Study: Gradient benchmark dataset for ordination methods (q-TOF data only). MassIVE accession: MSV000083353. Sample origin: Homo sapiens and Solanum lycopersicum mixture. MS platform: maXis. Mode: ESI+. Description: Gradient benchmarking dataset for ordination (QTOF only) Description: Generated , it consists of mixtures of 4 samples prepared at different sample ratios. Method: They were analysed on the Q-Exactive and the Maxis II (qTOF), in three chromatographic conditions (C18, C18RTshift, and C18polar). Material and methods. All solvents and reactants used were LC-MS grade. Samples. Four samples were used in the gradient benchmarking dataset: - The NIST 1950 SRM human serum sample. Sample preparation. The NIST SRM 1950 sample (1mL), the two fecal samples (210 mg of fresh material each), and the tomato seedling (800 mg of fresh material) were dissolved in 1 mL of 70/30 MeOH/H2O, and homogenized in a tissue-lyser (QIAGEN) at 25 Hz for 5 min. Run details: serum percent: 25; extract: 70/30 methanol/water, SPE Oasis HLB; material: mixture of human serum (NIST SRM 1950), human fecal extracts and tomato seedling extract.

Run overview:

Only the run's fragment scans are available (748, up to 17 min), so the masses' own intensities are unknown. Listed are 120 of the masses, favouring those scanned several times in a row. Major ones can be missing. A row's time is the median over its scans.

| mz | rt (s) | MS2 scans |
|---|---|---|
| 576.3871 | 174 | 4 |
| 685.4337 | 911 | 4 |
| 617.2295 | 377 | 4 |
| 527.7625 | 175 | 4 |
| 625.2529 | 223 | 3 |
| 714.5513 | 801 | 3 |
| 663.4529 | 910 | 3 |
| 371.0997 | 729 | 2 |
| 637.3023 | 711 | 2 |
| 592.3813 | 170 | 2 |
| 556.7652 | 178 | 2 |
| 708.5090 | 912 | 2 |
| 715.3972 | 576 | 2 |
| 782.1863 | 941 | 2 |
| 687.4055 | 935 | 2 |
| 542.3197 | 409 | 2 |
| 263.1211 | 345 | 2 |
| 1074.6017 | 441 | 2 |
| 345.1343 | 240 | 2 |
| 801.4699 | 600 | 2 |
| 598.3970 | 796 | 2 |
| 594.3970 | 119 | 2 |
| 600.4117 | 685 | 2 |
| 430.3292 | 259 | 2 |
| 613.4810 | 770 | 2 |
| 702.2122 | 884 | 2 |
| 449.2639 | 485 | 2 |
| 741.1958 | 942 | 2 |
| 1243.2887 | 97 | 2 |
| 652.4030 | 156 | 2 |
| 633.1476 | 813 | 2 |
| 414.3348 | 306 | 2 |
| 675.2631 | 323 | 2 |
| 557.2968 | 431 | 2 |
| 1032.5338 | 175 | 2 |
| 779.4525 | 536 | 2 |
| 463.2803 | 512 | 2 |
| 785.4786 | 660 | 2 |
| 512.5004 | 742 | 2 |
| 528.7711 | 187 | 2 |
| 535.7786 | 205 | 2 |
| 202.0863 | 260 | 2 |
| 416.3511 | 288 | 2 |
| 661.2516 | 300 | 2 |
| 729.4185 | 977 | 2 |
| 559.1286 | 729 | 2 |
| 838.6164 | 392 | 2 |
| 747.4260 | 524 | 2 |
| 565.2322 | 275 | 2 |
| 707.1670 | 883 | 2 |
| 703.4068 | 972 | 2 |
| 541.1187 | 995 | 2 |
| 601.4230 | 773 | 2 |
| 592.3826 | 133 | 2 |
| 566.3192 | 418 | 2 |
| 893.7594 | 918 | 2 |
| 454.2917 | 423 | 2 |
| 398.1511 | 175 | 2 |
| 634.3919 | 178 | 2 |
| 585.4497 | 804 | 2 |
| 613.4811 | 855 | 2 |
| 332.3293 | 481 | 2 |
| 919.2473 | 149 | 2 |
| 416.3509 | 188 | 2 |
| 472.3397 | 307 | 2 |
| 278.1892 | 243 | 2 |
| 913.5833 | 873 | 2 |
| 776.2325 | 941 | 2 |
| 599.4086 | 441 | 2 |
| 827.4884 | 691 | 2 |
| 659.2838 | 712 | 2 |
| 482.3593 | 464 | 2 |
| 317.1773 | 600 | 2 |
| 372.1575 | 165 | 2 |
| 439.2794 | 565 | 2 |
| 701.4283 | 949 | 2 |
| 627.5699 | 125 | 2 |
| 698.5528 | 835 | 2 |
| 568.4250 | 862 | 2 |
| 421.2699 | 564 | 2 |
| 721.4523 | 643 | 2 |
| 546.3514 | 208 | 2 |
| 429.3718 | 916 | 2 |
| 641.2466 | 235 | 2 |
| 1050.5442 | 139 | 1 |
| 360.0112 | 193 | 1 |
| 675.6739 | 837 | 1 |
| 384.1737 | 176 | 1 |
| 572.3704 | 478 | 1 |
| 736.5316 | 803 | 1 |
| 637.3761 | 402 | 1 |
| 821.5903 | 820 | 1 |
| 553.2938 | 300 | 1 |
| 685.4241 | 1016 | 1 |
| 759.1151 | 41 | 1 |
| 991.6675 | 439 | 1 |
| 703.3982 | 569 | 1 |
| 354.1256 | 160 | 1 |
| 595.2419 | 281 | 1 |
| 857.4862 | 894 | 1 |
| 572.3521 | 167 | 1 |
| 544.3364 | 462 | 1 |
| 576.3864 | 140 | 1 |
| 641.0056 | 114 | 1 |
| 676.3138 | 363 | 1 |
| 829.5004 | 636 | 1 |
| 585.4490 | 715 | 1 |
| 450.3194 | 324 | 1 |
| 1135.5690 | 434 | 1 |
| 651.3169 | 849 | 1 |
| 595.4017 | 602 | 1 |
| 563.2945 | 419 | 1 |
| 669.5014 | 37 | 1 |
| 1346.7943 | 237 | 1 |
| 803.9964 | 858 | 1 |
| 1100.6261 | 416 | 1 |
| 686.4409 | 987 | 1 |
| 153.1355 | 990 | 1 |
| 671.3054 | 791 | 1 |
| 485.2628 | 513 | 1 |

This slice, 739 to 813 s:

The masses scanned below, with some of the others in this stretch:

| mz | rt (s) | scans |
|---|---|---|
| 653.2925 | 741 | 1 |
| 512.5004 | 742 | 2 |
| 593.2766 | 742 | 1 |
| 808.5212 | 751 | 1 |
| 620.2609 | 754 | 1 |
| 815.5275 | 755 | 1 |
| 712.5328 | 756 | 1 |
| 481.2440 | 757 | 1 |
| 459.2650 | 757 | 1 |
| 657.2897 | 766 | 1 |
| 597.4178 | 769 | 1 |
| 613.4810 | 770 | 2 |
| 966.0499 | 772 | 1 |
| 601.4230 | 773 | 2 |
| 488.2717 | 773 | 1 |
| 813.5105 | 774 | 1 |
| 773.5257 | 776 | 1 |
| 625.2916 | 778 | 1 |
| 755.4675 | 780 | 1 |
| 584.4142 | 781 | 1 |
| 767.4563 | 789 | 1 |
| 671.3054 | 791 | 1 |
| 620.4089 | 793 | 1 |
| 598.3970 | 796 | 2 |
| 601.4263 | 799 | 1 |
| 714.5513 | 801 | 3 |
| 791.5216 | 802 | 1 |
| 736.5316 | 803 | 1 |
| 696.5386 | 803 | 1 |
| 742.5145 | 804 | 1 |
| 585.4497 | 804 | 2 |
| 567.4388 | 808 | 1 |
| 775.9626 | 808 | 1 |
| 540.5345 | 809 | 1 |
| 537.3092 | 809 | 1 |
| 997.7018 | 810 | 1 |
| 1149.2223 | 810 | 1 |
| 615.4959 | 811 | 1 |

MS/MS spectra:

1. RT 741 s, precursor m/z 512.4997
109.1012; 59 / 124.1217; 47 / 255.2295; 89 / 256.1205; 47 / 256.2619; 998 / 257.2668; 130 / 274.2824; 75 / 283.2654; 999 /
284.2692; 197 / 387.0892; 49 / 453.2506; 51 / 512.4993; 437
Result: Ion formula C32H66NO3+; adduct and structure open. A better scan would help confirm this.

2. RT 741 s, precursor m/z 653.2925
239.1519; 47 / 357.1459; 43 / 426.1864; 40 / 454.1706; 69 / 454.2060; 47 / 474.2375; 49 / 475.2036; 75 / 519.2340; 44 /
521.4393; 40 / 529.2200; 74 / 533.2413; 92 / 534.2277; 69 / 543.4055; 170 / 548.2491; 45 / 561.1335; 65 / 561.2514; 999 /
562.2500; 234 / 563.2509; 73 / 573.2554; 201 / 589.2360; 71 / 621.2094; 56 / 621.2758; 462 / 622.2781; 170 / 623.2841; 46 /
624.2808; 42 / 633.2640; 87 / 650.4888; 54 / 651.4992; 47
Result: Tentative composition C37H41N4O7+.
Peaks: 474.2375 C28H32N3O4+ | 519.2340 C31H35O7+ | 529.2200 C32H33O7+ | 534.2277 C34H32NO5+ | 561.2514 C34H33N4O4+ (loss of C3H8O3) | 573.2554 C33H37N2O7+ (loss of C4H4N2)

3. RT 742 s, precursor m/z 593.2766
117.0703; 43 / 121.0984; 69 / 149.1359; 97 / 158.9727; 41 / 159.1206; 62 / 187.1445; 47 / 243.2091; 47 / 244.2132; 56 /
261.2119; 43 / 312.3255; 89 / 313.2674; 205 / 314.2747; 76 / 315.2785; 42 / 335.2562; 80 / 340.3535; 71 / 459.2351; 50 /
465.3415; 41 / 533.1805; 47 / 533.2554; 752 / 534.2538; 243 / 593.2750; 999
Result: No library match. No confident formula. Precursor loses C2H4O2 to 533.2554. Low-mass fragments fit 117.0703 C9H9+.

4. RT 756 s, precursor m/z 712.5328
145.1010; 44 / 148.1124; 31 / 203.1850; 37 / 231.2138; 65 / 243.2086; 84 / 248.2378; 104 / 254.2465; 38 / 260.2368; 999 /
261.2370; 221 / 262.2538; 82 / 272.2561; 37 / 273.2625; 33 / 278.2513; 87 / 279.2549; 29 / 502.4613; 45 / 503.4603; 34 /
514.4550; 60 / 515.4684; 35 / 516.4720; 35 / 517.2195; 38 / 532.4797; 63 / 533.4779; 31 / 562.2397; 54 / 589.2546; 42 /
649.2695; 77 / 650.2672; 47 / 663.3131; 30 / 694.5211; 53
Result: Tentatively the lipid HexCer 34:3;O3 (C40H73NO9, [M+H]+). A better scan would help confirm this.
Peaks: 145.1010 C11H13+ | 248.2378 C17H30N+ | 260.2368 C18H30N+ | 262.2538 C18H32N+ | 502.4613 C33H60NO2+ | 694.5211 C40H72NO8+ (loss of H2O)

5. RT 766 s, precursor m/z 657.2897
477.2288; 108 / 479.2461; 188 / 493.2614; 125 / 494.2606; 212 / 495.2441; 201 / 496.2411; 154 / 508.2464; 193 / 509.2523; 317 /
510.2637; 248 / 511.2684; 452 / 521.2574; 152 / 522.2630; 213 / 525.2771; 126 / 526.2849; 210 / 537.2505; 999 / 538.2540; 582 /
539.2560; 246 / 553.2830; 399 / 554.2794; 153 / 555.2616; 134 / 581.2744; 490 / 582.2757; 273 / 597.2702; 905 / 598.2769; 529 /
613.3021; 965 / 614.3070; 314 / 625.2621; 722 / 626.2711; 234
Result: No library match. No confident formula. Precursor loses CO2 to 613.3021, C2H4O2 to 597.2702, C6H12O6 to 477.2288.

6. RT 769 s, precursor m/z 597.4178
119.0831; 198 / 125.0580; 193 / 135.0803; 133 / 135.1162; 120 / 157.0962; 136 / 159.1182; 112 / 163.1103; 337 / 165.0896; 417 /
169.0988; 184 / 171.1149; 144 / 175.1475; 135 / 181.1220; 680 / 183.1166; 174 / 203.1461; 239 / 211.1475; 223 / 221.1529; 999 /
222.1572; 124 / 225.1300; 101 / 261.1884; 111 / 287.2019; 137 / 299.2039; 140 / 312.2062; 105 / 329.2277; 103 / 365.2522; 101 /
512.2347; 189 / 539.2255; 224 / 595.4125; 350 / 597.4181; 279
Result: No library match. No confident formula. Low-mass fragments fit 135.1162 C10H15+, 135.0803 C9H11O+.

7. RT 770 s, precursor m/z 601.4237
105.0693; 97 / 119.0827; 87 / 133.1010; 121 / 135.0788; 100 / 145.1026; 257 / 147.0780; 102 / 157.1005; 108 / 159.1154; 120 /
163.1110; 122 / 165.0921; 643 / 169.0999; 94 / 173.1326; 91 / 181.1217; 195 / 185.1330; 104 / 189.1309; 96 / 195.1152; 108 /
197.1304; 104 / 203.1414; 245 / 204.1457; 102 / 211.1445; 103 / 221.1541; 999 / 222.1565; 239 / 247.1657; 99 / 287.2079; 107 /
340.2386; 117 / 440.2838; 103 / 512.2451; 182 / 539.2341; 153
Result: Ion formula C40H57O4+; adduct and structure open. A better scan would help confirm this.

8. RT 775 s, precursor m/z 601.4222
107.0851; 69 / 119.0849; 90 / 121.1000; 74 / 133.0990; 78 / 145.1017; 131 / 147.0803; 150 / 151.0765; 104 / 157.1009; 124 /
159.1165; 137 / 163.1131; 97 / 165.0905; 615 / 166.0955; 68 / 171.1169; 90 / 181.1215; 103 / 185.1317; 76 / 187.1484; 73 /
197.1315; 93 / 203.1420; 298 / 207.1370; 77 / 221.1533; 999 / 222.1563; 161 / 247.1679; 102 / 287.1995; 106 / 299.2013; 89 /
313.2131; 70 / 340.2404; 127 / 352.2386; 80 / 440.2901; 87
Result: Tentative composition C40H57O4+.
Peaks: 107.0851 C8H11+ | 119.0849 C9H11+ | 121.1000 C9H13+ | 145.1017 C11H13+ | 147.0803 C10H11O+ | 157.1009 C12H13+ | 159.1165 C12H15+ | 165.0905 C10H13O2+ | 171.1169 C13H15+ | 181.1215 C11H17O2+ | 185.1317 C14H17+ | 187.1484 C14H19+ | 197.1315 C15H17+ | 203.1420 C14H19O+ | 207.1370 C13H19O2+ | 221.1533 C14H21O2+ | 247.1679 C16H23O2+ | 287.1995 C19H27O2+ | 299.2013 C20H27O2+ | 340.2404 C23H32O2+•

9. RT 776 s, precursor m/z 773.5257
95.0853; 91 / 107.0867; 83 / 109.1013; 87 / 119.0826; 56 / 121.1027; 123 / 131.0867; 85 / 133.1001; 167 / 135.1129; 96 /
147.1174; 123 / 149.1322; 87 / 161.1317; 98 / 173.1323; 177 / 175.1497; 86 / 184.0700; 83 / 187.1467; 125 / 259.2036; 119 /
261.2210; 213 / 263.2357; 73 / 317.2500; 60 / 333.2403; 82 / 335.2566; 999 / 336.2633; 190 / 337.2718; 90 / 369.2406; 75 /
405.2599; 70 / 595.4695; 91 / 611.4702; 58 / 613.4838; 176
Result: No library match. No confident formula. Low-mass fragments fit 173.1323 C13H17+, 161.1317 C12H17+, 149.1322 C11H17+, 133.1001 C10H13+, 109.1013 C8H13+, 95.0853 C7H11+.

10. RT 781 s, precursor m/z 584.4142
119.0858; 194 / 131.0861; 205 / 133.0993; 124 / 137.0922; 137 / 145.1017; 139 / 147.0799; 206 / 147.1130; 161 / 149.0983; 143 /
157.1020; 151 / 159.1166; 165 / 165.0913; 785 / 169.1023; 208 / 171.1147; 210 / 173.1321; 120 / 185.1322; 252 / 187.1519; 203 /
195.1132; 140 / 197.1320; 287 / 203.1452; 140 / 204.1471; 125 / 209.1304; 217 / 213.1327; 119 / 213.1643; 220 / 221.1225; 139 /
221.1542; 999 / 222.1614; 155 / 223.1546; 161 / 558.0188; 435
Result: Tentative composition C32H58NO8+. A better scan would help confirm this.
Peaks: 119.0858 C9H11+ | 131.0861 C10H11+ | 145.1017 C11H13+ | 147.0799 C10H11O+ | 159.1166 C12H15+ | 165.0913 C10H13O2+ | 173.1321 C13H17+ | 185.1322 C14H17+ | 197.1320 C15H17+ | 213.1643 C16H21+ | 221.1542 C14H21O2+ | 222.1614 C14H22O2+• | 223.1546 C10H23O5+

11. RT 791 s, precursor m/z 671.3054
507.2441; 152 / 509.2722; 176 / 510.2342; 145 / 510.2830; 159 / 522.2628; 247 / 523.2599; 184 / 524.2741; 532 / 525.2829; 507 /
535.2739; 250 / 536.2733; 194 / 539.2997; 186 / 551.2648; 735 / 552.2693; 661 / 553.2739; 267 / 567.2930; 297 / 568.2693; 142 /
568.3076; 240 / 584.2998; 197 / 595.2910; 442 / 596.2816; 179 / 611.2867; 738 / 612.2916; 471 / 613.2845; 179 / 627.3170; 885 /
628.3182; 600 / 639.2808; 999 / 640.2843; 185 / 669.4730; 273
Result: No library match. Formula candidates: C36H47O12+, score 0.19. Precursor loses CH4O to 639.2808, CO2 to 627.3170, C2H4O2 to 611.2867.

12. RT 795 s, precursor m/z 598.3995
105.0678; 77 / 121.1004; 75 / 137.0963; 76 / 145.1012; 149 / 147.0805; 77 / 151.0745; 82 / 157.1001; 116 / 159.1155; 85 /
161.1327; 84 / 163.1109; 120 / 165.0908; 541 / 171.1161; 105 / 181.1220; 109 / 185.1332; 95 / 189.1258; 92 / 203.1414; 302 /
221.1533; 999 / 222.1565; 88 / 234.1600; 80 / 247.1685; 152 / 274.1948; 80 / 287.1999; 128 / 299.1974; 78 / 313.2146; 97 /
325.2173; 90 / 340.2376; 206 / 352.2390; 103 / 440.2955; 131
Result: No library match. No confident formula. Low-mass fragments fit 171.1161 C13H15+, 161.1327 C12H17+, 159.1155 C12H15+, 157.1001 C12H13+, 145.1012 C11H13+, 137.0963 C9H13O+, 121.1004 C9H13+.

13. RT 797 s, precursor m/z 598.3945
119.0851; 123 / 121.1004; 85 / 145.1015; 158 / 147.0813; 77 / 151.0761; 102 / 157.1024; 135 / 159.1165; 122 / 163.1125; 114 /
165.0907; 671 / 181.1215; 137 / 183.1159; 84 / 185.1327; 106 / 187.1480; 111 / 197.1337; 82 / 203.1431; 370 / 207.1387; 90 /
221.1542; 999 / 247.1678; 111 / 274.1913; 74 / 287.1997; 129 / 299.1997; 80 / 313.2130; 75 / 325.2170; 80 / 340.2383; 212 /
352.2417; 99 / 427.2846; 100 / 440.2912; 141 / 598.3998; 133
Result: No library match. No confident formula. Low-mass fragments fit 159.1165 C12H15+, 145.1015 C11H13+, 121.1004 C9H13+, 119.0851 C9H11+.

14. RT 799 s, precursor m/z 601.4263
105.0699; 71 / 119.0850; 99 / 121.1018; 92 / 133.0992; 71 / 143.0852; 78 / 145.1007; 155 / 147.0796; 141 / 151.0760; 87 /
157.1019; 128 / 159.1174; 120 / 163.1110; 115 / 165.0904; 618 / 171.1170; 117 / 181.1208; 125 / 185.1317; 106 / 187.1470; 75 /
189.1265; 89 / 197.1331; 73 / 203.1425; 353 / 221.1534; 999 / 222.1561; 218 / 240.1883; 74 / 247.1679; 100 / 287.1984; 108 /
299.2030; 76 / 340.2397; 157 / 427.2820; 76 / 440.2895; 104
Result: Tentative composition C40H57O4+.
Peaks: 105.0699 C8H9+ | 119.0850 C9H11+ | 121.1018 C9H13+ | 143.0852 C11H11+ | 145.1007 C11H13+ | 147.0796 C10H11O+ | 151.0760 C9H11O2+ | 159.1174 C12H15+ | 163.1110 C11H15O+ | 165.0904 C10H13O2+ | 171.1170 C13H15+ | 185.1317 C14H17+ | 187.1470 C14H19+ | 189.1265 C13H17O+ | 197.1331 C15H17+ | 203.1425 C14H19O+ | 221.1534 C14H21O2+ | 247.1679 C16H23O2+ | 287.1984 C19H27O2+ | 340.2397 C23H32O2+• | 427.2820 C27H39O4+ | 440.2895 C28H40O4+•

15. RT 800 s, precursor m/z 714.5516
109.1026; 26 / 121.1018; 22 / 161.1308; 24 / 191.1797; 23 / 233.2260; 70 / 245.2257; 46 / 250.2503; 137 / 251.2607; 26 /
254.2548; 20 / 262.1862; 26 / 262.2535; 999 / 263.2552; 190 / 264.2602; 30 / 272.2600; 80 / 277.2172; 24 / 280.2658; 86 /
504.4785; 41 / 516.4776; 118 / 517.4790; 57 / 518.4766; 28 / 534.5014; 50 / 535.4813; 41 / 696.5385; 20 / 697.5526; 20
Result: Ion C40H76NO9+, likely [M+H]+ of C40H75NO9; structure open.
Peaks: 233.2260 C17H29+ | 245.2257 C18H29+ | 262.2535 C18H32N+ | 504.4785 C33H62NO2+ | 516.4776 C34H62NO2+ | 534.5014 C38H64N+

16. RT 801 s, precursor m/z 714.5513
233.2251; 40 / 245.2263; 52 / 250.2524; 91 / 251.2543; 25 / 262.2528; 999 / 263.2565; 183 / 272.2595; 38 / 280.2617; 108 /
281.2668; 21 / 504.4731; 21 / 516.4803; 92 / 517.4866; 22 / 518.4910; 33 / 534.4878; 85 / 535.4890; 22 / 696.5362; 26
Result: Ion C40H76NO9+, likely [M+H]+ of C40H75NO9; structure open. Likely class: Sphingolipids.
Peaks: 245.2263 C18H29+ | 250.2524 C17H32N+ | 262.2528 C18H32N+ | 280.2617 C18H34NO+ | 534.4878 C34H64NO3+

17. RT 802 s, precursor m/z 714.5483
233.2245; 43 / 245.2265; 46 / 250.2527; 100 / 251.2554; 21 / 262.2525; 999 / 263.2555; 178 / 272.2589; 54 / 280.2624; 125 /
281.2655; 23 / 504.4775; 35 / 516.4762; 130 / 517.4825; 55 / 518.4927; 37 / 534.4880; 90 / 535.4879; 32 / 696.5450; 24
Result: Ion C40H76NO9+, likely [M+H]+ of C40H75NO9; structure open.
Peaks: 233.2245 C17H29+ | 245.2265 C18H29+ | 250.2527 C17H32N+ | 262.2525 C18H32N+ | 272.2589 C16H34NO2+ | 280.2624 C18H34NO+ | 516.4762 C34H62NO2+ | 534.4880 C34H64NO3+

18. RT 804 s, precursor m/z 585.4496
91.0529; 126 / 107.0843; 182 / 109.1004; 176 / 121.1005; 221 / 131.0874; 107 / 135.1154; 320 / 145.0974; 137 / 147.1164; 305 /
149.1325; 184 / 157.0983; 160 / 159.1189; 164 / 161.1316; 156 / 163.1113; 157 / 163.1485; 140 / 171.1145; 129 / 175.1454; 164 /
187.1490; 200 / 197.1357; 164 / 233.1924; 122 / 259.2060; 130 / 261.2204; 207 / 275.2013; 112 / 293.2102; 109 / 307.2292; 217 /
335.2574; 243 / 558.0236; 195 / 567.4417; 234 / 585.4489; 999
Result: Ion formula C37H61O5+; adduct and structure open.

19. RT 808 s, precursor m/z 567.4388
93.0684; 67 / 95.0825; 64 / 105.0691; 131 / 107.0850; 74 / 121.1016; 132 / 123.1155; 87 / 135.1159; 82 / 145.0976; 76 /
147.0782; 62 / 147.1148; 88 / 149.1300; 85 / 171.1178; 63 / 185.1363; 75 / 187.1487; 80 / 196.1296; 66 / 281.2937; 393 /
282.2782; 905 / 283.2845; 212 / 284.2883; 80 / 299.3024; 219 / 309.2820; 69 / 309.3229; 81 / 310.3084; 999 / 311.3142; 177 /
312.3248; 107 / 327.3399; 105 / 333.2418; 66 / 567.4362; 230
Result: Tentative composition C37H59O4+. Another ion of the same compound would help confirm this. Some main peaks are unassigned, so the spectrum may be mixed.

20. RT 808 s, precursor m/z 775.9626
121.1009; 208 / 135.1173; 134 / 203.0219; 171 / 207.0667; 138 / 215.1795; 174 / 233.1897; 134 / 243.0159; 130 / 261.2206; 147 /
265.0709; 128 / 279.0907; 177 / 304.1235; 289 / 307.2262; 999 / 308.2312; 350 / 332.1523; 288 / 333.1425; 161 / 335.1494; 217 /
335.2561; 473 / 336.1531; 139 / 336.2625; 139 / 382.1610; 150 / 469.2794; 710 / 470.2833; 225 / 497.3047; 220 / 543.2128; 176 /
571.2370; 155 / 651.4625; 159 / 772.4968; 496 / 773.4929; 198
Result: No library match. No confident formula. Low-mass fragments fit 135.1173 C10H15+, 121.1009 C9H13+.

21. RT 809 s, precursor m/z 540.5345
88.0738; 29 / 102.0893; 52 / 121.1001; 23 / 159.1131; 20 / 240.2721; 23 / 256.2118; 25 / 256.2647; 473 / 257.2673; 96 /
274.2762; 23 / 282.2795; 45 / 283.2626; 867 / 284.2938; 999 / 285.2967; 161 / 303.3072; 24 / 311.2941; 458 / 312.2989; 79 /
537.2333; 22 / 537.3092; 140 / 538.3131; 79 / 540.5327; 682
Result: Ion formula C34H70NO3+; adduct and structure open. A better scan would help confirm this.
Peaks: 282.2795 C18H36NO+ | 283.2626 C18H35O2+ | 284.2938 C18H38NO+ | 311.2941 C20H39O2+ | 540.5327 C34H70NO3+ (precursor)

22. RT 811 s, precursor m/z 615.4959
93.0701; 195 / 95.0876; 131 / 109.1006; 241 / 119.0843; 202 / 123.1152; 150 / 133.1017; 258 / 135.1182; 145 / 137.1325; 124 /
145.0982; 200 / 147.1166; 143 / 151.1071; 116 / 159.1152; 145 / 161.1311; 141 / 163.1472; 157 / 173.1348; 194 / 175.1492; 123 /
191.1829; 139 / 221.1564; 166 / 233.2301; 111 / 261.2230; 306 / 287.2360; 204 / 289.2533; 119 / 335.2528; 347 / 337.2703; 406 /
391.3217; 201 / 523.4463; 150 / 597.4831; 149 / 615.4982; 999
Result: Ion formula C39H67O5+; adduct and structure open. A better scan would help confirm this.

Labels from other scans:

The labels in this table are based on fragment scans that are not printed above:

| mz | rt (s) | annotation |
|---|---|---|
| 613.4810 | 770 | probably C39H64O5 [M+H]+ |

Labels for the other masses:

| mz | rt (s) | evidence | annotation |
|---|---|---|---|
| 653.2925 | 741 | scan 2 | tentatively C37H41N4O7+ |
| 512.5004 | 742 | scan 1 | probably C32H66NO3+ |
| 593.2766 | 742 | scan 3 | no label |
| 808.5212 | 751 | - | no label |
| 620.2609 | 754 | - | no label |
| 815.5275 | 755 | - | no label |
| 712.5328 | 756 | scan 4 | tentatively HexCer 34:3;O3, C40H73NO9 [M+H]+ |
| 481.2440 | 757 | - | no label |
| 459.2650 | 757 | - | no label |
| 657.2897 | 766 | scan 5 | no label |
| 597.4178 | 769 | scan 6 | no label |
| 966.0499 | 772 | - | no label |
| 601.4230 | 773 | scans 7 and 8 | probably C40H57O4+ |
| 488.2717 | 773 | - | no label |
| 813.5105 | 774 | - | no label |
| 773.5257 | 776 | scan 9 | no label |
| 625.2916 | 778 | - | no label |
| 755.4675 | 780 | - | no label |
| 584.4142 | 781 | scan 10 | tentatively C32H58NO8+ |
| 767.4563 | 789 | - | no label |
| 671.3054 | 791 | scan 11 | no label |
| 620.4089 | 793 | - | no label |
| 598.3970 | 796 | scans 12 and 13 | no label |
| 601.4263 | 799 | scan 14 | tentatively C40H57O4+ |
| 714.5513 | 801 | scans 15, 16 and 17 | probably C40H75NO9 [M+H]+ |
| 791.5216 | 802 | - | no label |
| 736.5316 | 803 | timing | probably [M+Na]+ of the molecule that gives 714.5513 (C40H75NO9) |
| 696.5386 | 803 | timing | probably [M+H-H2O]+ of the molecule that gives 714.5513 (C40H75NO9) |
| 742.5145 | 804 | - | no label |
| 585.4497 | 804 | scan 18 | probably C37H61O5+ |
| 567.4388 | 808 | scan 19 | tentatively C37H59O4+ (the spectrum may be mixed) |
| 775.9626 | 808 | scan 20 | no label |
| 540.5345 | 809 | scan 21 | probably C34H70NO3+ |
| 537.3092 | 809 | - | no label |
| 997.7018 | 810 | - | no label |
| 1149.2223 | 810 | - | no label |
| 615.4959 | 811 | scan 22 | probably C39H67O5+ |

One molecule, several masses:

- At 801 s, 3 masses probably come from one molecule, C40H75NO9: 714.5513 [M+H]+, 736.5316 [M+Na]+ and 696.5386 [M+H-H2O]+.